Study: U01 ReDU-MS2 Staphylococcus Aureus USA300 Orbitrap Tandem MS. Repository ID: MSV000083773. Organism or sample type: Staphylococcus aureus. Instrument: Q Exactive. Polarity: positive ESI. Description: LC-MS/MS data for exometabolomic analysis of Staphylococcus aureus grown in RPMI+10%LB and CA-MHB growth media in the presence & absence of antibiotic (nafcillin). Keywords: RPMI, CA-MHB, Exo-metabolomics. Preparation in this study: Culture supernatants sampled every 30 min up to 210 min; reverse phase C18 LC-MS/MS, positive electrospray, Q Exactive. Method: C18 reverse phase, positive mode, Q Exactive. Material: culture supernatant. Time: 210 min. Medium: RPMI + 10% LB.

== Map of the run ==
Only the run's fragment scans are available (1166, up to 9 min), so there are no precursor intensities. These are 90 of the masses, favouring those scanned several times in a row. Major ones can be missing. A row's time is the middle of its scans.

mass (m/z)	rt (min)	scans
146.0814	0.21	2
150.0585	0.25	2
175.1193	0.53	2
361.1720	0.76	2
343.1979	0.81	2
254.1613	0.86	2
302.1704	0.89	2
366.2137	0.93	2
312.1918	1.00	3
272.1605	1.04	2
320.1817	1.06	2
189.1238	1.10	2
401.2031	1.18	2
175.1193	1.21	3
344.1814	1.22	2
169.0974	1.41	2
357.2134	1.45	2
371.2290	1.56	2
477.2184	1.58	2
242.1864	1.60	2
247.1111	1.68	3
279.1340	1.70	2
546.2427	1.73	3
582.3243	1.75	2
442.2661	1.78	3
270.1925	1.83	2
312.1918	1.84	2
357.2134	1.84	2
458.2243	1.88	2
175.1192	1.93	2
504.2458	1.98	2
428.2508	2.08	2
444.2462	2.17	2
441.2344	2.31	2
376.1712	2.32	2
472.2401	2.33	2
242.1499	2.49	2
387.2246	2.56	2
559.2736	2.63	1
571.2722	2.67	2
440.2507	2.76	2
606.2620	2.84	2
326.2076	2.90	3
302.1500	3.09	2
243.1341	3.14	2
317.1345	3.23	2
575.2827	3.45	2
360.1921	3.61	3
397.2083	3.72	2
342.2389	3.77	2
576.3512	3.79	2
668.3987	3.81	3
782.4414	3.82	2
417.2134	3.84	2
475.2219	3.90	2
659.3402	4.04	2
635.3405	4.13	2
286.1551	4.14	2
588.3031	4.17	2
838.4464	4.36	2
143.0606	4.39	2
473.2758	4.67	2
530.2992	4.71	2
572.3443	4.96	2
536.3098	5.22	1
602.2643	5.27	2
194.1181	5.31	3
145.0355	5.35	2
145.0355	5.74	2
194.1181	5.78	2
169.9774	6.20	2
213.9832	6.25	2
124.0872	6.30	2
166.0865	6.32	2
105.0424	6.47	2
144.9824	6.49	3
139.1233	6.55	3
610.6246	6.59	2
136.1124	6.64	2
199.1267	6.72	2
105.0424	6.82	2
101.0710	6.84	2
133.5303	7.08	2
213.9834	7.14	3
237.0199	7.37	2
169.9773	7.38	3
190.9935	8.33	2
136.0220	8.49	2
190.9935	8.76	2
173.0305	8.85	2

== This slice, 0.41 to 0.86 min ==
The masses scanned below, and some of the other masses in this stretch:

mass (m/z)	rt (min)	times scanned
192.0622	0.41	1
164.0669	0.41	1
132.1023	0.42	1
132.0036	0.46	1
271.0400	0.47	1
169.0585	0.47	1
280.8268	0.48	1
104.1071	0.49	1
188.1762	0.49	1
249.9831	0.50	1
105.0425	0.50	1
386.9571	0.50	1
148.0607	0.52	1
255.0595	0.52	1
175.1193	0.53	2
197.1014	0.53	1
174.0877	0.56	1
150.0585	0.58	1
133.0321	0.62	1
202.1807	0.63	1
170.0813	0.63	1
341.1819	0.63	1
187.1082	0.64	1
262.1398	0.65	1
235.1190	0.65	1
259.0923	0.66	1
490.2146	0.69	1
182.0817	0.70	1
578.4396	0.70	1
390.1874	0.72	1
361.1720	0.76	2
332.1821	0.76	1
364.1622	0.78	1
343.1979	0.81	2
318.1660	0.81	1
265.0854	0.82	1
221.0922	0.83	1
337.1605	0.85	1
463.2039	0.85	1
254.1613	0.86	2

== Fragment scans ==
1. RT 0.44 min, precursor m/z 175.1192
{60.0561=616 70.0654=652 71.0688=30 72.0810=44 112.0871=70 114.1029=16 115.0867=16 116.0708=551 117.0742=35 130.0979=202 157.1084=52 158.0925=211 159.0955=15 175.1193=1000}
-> C6H14N4O2, seen as [M+H]+. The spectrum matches Arginine, N=C(N)NCCCC(N)C(=O)O (MSI level 2).
Peak formulas, by exact mass: m/z 175.1193 C6H15N4O2+ precursor; m/z 158.0925 C6H12N3O2+ (loss of NH3); m/z 157.1084 C6H13N4O+ (loss of H2O); m/z 130.0979 C5H12N3O+ (loss of CH3NO); m/z 116.0708 C5H10NO2+ (loss of CH5N3); m/z 115.0867 C5H11N2O+ (loss of CH4N2O); m/z 114.1029 C5H12N3+ (loss of CH3NO2); m/z 112.0871 C5H10N3+ (loss of CH5NO2); m/z 72.0810 C4H10N+; m/z 70.0654 C4H8N+

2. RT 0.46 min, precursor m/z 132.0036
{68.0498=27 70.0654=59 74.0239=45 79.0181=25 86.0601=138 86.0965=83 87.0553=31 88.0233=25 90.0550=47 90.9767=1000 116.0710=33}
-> Reads as salt cluster ion (C3H4NO2Na2+).

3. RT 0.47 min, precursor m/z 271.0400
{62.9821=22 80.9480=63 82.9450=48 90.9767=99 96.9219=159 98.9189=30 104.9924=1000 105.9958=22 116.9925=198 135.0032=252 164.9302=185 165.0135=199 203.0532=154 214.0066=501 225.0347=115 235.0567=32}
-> Precursor loses CH2O2 to 225.0347. Tentative formulas, best first: C8H16O6PS+ 0.18.

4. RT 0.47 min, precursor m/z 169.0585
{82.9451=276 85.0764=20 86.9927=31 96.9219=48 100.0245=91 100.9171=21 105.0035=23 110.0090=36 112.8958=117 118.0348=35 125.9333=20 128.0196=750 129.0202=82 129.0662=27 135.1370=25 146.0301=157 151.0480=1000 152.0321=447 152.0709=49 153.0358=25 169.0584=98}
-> [M+Na]+ of C5H10N2O3, probably Glutamine, NC(=O)CCC(N)C(=O)O.
Candidates for C5H10N2O3 [M+Na]+, with the chance of each: Glutamine, NC(=O)CCC(N)C(=O)O (87%); none of these (13%)
Peak formulas, by exact mass: m/z 169.0584 C5H10N2NaO3+ precursor; m/z 152.0321 C5H7NNaO3+ (loss of NH3); m/z 151.0480 C5H8N2NaO2+ (loss of H2O)

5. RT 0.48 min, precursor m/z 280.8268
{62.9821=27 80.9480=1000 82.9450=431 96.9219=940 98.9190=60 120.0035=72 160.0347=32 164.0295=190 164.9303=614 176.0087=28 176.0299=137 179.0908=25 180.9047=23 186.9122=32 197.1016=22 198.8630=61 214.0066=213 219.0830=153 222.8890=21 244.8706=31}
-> Reads as inorganic or metal-containing ion.

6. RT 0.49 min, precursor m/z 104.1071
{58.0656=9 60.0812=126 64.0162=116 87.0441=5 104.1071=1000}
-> Tentatively Choline, C[N+](C)(C)CCO (C5H14NO, [M]+). This spectrum alone may not be enough to confirm it.
Candidates for C5H14NO [M]+, with the chance of each: Choline, C[N+](C)(C)CCO (57%); none of these (43%)
Peak formulas, by exact mass: m/z 104.1071 C5H14NO+ precursor; m/z 60.0812 C3H10N+ (loss of C2H4O); m/z 58.0656 C3H8N+ (loss of C2H6O)

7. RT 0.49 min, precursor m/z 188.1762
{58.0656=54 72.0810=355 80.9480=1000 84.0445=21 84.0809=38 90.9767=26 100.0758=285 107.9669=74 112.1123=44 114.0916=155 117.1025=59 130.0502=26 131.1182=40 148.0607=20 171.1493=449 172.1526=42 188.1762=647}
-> Ion C9H22N3O+, likely [M+H]+ of C9H21N3O; structure open.
Candidates for C9H21N3O [M+H]+, with the chance of each: N1-Acetylspermidine, CC(=O)NCCCNCCCCN (36%); N8-Acetylspermidine, CC(=O)NCCCCNCCCN (7%); none of these (57%)
Peak formulas, by exact mass: m/z 188.1762 C9H22N3O+ precursor; m/z 171.1493 C9H19N2O+ (loss of NH3); m/z 117.1025 C5H13N2O+ (loss of C4H9N); m/z 114.0916 C6H12NO+ (loss of C3H10N2); m/z 112.1123 C7H14N+ (loss of C2H8N2O); m/z 100.0758 C5H10NO+ (loss of C4H12N2); m/z 72.0810 C4H10N+; m/z 58.0656 C3H8N+

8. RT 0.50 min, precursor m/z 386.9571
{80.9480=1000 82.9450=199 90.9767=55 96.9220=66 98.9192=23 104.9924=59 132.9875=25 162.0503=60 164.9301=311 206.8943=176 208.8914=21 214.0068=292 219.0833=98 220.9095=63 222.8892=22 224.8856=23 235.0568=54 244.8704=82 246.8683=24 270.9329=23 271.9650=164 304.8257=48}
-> Reads as inorganic or metal-containing ion.

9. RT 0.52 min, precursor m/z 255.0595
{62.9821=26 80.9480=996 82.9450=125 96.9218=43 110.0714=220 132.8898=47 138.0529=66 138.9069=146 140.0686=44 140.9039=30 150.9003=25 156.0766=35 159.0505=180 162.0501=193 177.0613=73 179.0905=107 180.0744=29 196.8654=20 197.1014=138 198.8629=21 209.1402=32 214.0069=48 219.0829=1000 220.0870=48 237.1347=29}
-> Precursor loses HCl to 219.0829.

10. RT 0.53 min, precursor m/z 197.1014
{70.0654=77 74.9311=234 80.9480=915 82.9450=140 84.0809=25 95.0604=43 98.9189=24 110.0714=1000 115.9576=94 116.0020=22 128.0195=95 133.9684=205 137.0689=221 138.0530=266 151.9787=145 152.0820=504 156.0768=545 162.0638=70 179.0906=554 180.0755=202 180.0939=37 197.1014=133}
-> Comes out with scan 1, and the two masses fit one molecule, C6H14N4O2, as [M+H]+ there and [M+Na]+ here. So this ion is probably C6H14N4NaO2+.
Candidates for C6H14N4O2 [M+Na]+, with the chance of each: Arginine, NC(N)=NCCCC(N)C(=O)O (28%); none of these (72%)
Peak formulas, by exact mass: m/z 197.1014 C6H14N4NaO2+ precursor; m/z 180.0755 C6H11N3NaO2+ (loss of NH3); m/z 179.0906 C6H12N4NaO+ (loss of H2O); m/z 156.0768 C6H10N3O2+; m/z 138.0530 C5H9NNaO2+ (loss of CH5N3); m/z 137.0689 C5H10N2NaO+ (loss of CH4N2O); m/z 110.0714 C5H8N3+; m/z 95.0604 C5H7N2+; m/z 70.0654 C4H8N+

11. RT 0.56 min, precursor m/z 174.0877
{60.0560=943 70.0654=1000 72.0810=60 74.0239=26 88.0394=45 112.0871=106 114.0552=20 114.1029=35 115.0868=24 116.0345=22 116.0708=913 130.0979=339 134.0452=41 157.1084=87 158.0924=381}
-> Tentative composition C6H12N3O3+.
Candidates for C6H11N3O3 [M+H]+, with the chance of each: 2-oxoarginine, N=C(N)NCCCC(=O)C(=O)O (30%); none of these (70%)
Peak formulas, by exact mass: m/z 130.0979 C5H12N3O+ (loss of CO2); m/z 116.0708 C5H10NO2+ (loss of CH2N2O); m/z 112.0871 C5H10N3+ (loss of CH2O3); m/z 88.0394 C3H6NO2+ (loss of C3H6N2O); m/z 72.0810 C4H10N+; m/z 70.0654 C4H8N+

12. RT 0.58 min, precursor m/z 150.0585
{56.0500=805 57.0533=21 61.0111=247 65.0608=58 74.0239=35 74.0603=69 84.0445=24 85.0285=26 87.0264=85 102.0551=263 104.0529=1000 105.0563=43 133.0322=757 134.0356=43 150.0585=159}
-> Methionine, C5H11NO2S, [M+H]+, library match (level 2). SMILES CSCCC(N)C(=O)O.
Peak formulas, by exact mass: m/z 150.0585 C5H12NO2S+ precursor; m/z 133.0322 C5H9O2S+ (loss of NH3); m/z 104.0529 C4H10NS+ (loss of CH2O2); m/z 102.0551 C4H8NO2+ (loss of CH4S); m/z 87.0264 C4H7S+ (loss of CH5NO2); m/z 85.0285 C4H5O2+; m/z 84.0445 C4H6NO+; m/z 74.0603 C3H8NO+ (loss of C2H4OS); m/z 74.0239 C2H4NO2+ (loss of C3H8S); m/z 61.0111 C2H5S+ (loss of C3H7NO2); m/z 56.0500 C3H6N+ (loss of C2H6O2S)

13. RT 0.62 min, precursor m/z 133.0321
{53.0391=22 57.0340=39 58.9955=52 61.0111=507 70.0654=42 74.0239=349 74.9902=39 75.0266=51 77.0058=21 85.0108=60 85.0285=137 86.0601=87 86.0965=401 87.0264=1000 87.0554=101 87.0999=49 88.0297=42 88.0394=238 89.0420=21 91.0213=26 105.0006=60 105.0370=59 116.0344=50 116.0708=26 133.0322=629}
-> Comes out with scan 12, and the two masses fit one molecule, C5H11NO2S, as [M+H]+ there and [M+H-NH3]+ here. From this scan alone: Precursor loses CH2O2 to 87.0264, CH4S to 85.0285. Low-mass fragments fit 87.0554 C3H7N2O+, 85.0285 C4H5O2+.

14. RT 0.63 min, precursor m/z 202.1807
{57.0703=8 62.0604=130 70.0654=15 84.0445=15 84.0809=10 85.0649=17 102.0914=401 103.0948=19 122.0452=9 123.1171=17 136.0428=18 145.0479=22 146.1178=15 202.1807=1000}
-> [M+H]+ of C11H23NO2, probably 4-Hydroxy-1-(2-hydroxyethyl)-2,2,6,6-tetramethylpiperidine, CC1(C)CC(O)CC(C)(C)N1CCO.
Candidates for C11H23NO2 [M+H]+, with the chance of each: 4-Hydroxy-1-(2-hydroxyethyl)-2,2,6,6-tetramethylpiperidine, CC1(C)CC(O)CC(C)(C)N1CCO (78%); 1-(2-hydroxyethyl)-2,2,5,6-tetramethylpiperidin-4-ol, CC1C(O)CC(C)(C)N(CCO)C1C (4%); 1-(2-hydroxyethyl)-2,2,5,5-tetramethylpiperidin-4-ol, CC1(C)CN(CCO)C(C)(C)CC1O (4%); none of these (14%)
Peak formulas, by exact mass: m/z 202.1807 C11H24NO2+ precursor; m/z 123.1171 C9H15+; m/z 102.0914 C5H12NO+; m/z 85.0649 C5H9O+; m/z 62.0604 C2H8NO+

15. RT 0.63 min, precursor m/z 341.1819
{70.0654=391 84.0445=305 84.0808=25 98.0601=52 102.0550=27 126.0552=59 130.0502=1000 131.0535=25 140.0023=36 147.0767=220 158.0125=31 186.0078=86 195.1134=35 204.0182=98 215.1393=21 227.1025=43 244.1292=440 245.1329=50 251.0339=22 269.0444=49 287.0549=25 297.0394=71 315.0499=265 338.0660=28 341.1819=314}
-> [M+H]+ of C15H24N4O5; a weak lead is Pro-Pro-Gln, NC(=O)CCC(NC(=O)C1CCCN1C(=O)C1CCCN1)C(=O)O or something close to it. Class: Polypeptides.
Peak formulas, by exact mass: m/z 341.1819 C15H25N4O5+ precursor; m/z 244.1292 C10H18N3O4+ (loss of C5H7NO); m/z 227.1025 C10H15N2O4+; m/z 147.0767 C5H11N2O3+; m/z 130.0502 C5H8NO3+; m/z 126.0552 C6H8NO2+; m/z 98.0601 C5H8NO+; m/z 84.0445 C4H6NO+; m/z 70.0654 C4H8N+

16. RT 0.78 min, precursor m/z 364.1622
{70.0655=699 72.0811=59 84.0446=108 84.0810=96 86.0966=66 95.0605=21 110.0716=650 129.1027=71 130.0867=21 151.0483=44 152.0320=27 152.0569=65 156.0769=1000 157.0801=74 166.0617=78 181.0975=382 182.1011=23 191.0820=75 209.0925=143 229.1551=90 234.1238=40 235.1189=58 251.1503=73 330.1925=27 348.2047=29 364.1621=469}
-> Ion C16H22N5O5+, likely [M+H]+ of C16H21N5O5; structure open. Class: Polypeptides.
Candidates, with the chance of each: O=C1CCC(C(=O)N2CCCC2C(=O)NC(Cc2cnc[nH]2)C(=O)O)N1 as [M+H]+ (in silico) (17%); NC(CCC(=O)O)C(=O)N1CCCC1C(=O)NC(Cc1cnc[nH]1)C(=O)O as [M+H-H2O]+ (8%); O=C1CCC(C(=O)NC(CC2C=NC=N2)C(=O)N2CCCC2C(=O)O)N1 as [M+H]+ (3%); none of these (72%)
Peak formulas, by exact mass: m/z 364.1621 C16H22N5O5+ precursor; m/z 251.1503 C12H19N4O2+; m/z 235.1189 C11H15N4O2+; m/z 234.1238 C12H16N3O2+; m/z 209.0925 C10H13N2O3+; m/z 191.0820 C10H11N2O2+; m/z 181.0975 C9H13N2O2+; m/z 166.0617 C7H8N3O2+; m/z 156.0769 C6H10N3O2+; m/z 152.0569 C5H6N5O+; m/z 129.1027 C6H13N2O+; m/z 110.0716 C5H8N3+; m/z 86.0966 C5H12N+; m/z 84.0810 C5H10N+; m/z 84.0446 C4H6NO+; m/z 72.0811 C4H10N+; m/z 70.0655 C4H8N+

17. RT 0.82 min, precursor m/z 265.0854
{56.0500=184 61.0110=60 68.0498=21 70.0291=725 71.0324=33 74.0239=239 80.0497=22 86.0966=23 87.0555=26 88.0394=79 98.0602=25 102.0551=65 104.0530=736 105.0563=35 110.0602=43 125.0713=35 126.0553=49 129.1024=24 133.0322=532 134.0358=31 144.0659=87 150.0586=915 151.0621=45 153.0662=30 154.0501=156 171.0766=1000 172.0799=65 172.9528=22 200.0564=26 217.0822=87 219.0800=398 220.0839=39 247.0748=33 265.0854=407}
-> [M+H]+ of C9H16N2O5S, probably CSCCC(NC(=O)CC(N)C(=O)O)C(=O)O.
Candidates for C9H16N2O5S [M+H]+, with the chance of each: CSCCC(NC(=O)CC(N)C(=O)O)C(=O)O (79%); none of these (21%)
Peak formulas, by exact mass: m/z 265.0854 C9H17N2O5S+ precursor; m/z 219.0800 C8H15N2O3S+ (loss of CH2O2); m/z 217.0822 C8H13N2O5+ (loss of CH4S); m/z 171.0766 C7H11N2O3+ (loss of C2H6O2S); m/z 154.0501 C7H8NO3+; m/z 150.0586 C5H12NO2S+; m/z 144.0659 C6H10NO3+; m/z 133.0322 C5H9O2S+; m/z 126.0553 C6H8NO2+; m/z 110.0602 C6H8NO+; m/z 104.0530 C4H10NS+; m/z 102.0551 C4H8NO2+; m/z 88.0394 C3H6NO2+; m/z 74.0239 C2H4NO2+; m/z 70.0291 C3H4NO+; m/z 61.0110 C2H5S+; m/z 56.0500 C3H6N+

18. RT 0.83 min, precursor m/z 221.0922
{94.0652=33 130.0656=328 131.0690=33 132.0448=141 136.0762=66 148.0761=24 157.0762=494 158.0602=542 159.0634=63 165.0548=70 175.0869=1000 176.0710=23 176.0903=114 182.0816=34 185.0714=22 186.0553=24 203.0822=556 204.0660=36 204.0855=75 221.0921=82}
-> Tentatively Oxindolylalanine, NC(CC1C(=O)Nc2ccccc21)C(=O)O (C11H12N2O3, [M+H]+).
Candidates for C11H12N2O3 [M+H]+, with the chance of each: Oxindolylalanine, NC(CC1C(=O)Nc2ccccc21)C(=O)O (50%); O=C(O)C1CC2c3ccccc3NOC2N1 (4%); 2-(3-amino-2-oxo-3,4-dihydro-1H-quinolin-4-yl)acetic acid, NC1C(=O)Nc2ccccc2C1CC(=O)O (4%); O=C(O)C1CC2(O)c3ccccc3NC2N1 (3%); none of these (39%)
Peak formulas, by exact mass: m/z 221.0921 C11H13N2O3+ precursor; m/z 203.0822 C11H11N2O2+ (loss of H2O); m/z 175.0869 C10H11N2O+ (loss of CH2O2); m/z 165.0548 C9H9O3+ (loss of C2H4N2); m/z 158.0602 C10H8NO+ (loss of CH5NO2); m/z 157.0762 C10H9N2+ (loss of CH2O2 + H2O); m/z 136.0762 C8H10NO+ (loss of C3H3NO2); m/z 132.0448 C8H6NO+ (loss of C3H7NO2); m/z 130.0656 C9H8N+ (loss of C2H5NO3)

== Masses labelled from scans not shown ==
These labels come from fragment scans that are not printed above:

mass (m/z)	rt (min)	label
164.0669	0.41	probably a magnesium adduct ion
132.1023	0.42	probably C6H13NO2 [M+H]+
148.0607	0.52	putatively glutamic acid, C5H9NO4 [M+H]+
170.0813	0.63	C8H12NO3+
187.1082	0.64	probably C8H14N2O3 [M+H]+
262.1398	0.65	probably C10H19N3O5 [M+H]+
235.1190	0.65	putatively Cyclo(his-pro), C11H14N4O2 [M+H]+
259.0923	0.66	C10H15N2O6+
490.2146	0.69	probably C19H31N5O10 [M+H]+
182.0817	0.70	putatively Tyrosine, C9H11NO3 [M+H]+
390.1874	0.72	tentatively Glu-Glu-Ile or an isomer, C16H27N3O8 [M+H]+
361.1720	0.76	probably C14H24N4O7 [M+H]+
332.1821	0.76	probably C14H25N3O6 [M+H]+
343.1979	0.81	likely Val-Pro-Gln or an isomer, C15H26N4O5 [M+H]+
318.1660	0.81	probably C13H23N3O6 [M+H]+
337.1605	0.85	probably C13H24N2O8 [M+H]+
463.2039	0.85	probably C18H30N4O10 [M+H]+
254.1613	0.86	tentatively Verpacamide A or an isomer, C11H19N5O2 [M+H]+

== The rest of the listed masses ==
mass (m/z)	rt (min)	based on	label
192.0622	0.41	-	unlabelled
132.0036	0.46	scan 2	probably a salt cluster ion
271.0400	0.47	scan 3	unlabelled
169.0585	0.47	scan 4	likely Glutamine, C5H10N2O3 [M+Na]+
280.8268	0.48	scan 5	probably an inorganic or metal-containing ion
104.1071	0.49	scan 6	tentatively Choline, C5H14NO [M]+
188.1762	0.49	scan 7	probably C9H21N3O [M+H]+
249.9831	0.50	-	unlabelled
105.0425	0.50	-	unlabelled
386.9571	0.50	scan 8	probably an inorganic or metal-containing ion
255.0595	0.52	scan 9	unlabelled
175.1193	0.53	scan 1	putatively Arginine, C6H14N4O2 [M+H]+
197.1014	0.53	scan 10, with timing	probably [M+Na]+ of the molecule that gives 175.1193 (putatively Arginine)
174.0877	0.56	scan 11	tentatively C6H12N3O3+
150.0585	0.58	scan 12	putatively Methionine, C5H11NO2S [M+H]+
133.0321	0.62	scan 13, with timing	probably [M+H-NH3]+ of the molecule that gives 150.0585 (putatively Methionine)
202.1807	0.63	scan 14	likely 4-Hydroxy-1-(2-hydroxyethyl)-2,2,6,6-tetramethylpiperidine, C11H23NO2 [M+H]+, usually a lab contaminant
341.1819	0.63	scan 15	tentatively Pro-Pro-Gln or an isomer, C15H24N4O5 [M+H]+
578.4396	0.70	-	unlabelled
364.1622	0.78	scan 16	probably C16H21N5O5 [M+H]+
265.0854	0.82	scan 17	likely CSCCC(NC(=O)CC(N)C(=O)O)C(=O)O, C9H16N2O5S [M+H]+
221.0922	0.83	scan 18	tentatively Oxindolylalanine, C11H12N2O3 [M+H]+

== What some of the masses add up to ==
- At 0.53 min, 2 masses probably come from one molecule, putatively Arginine (C6H14N4O2): 175.1193 [M+H]+ and 197.1014 [M+Na]+.
- At 0.58 min, 2 masses probably come from one molecule, putatively Methionine (C5H11NO2S): 150.0585 [M+H]+ and 133.0321 [M+H-NH3]+.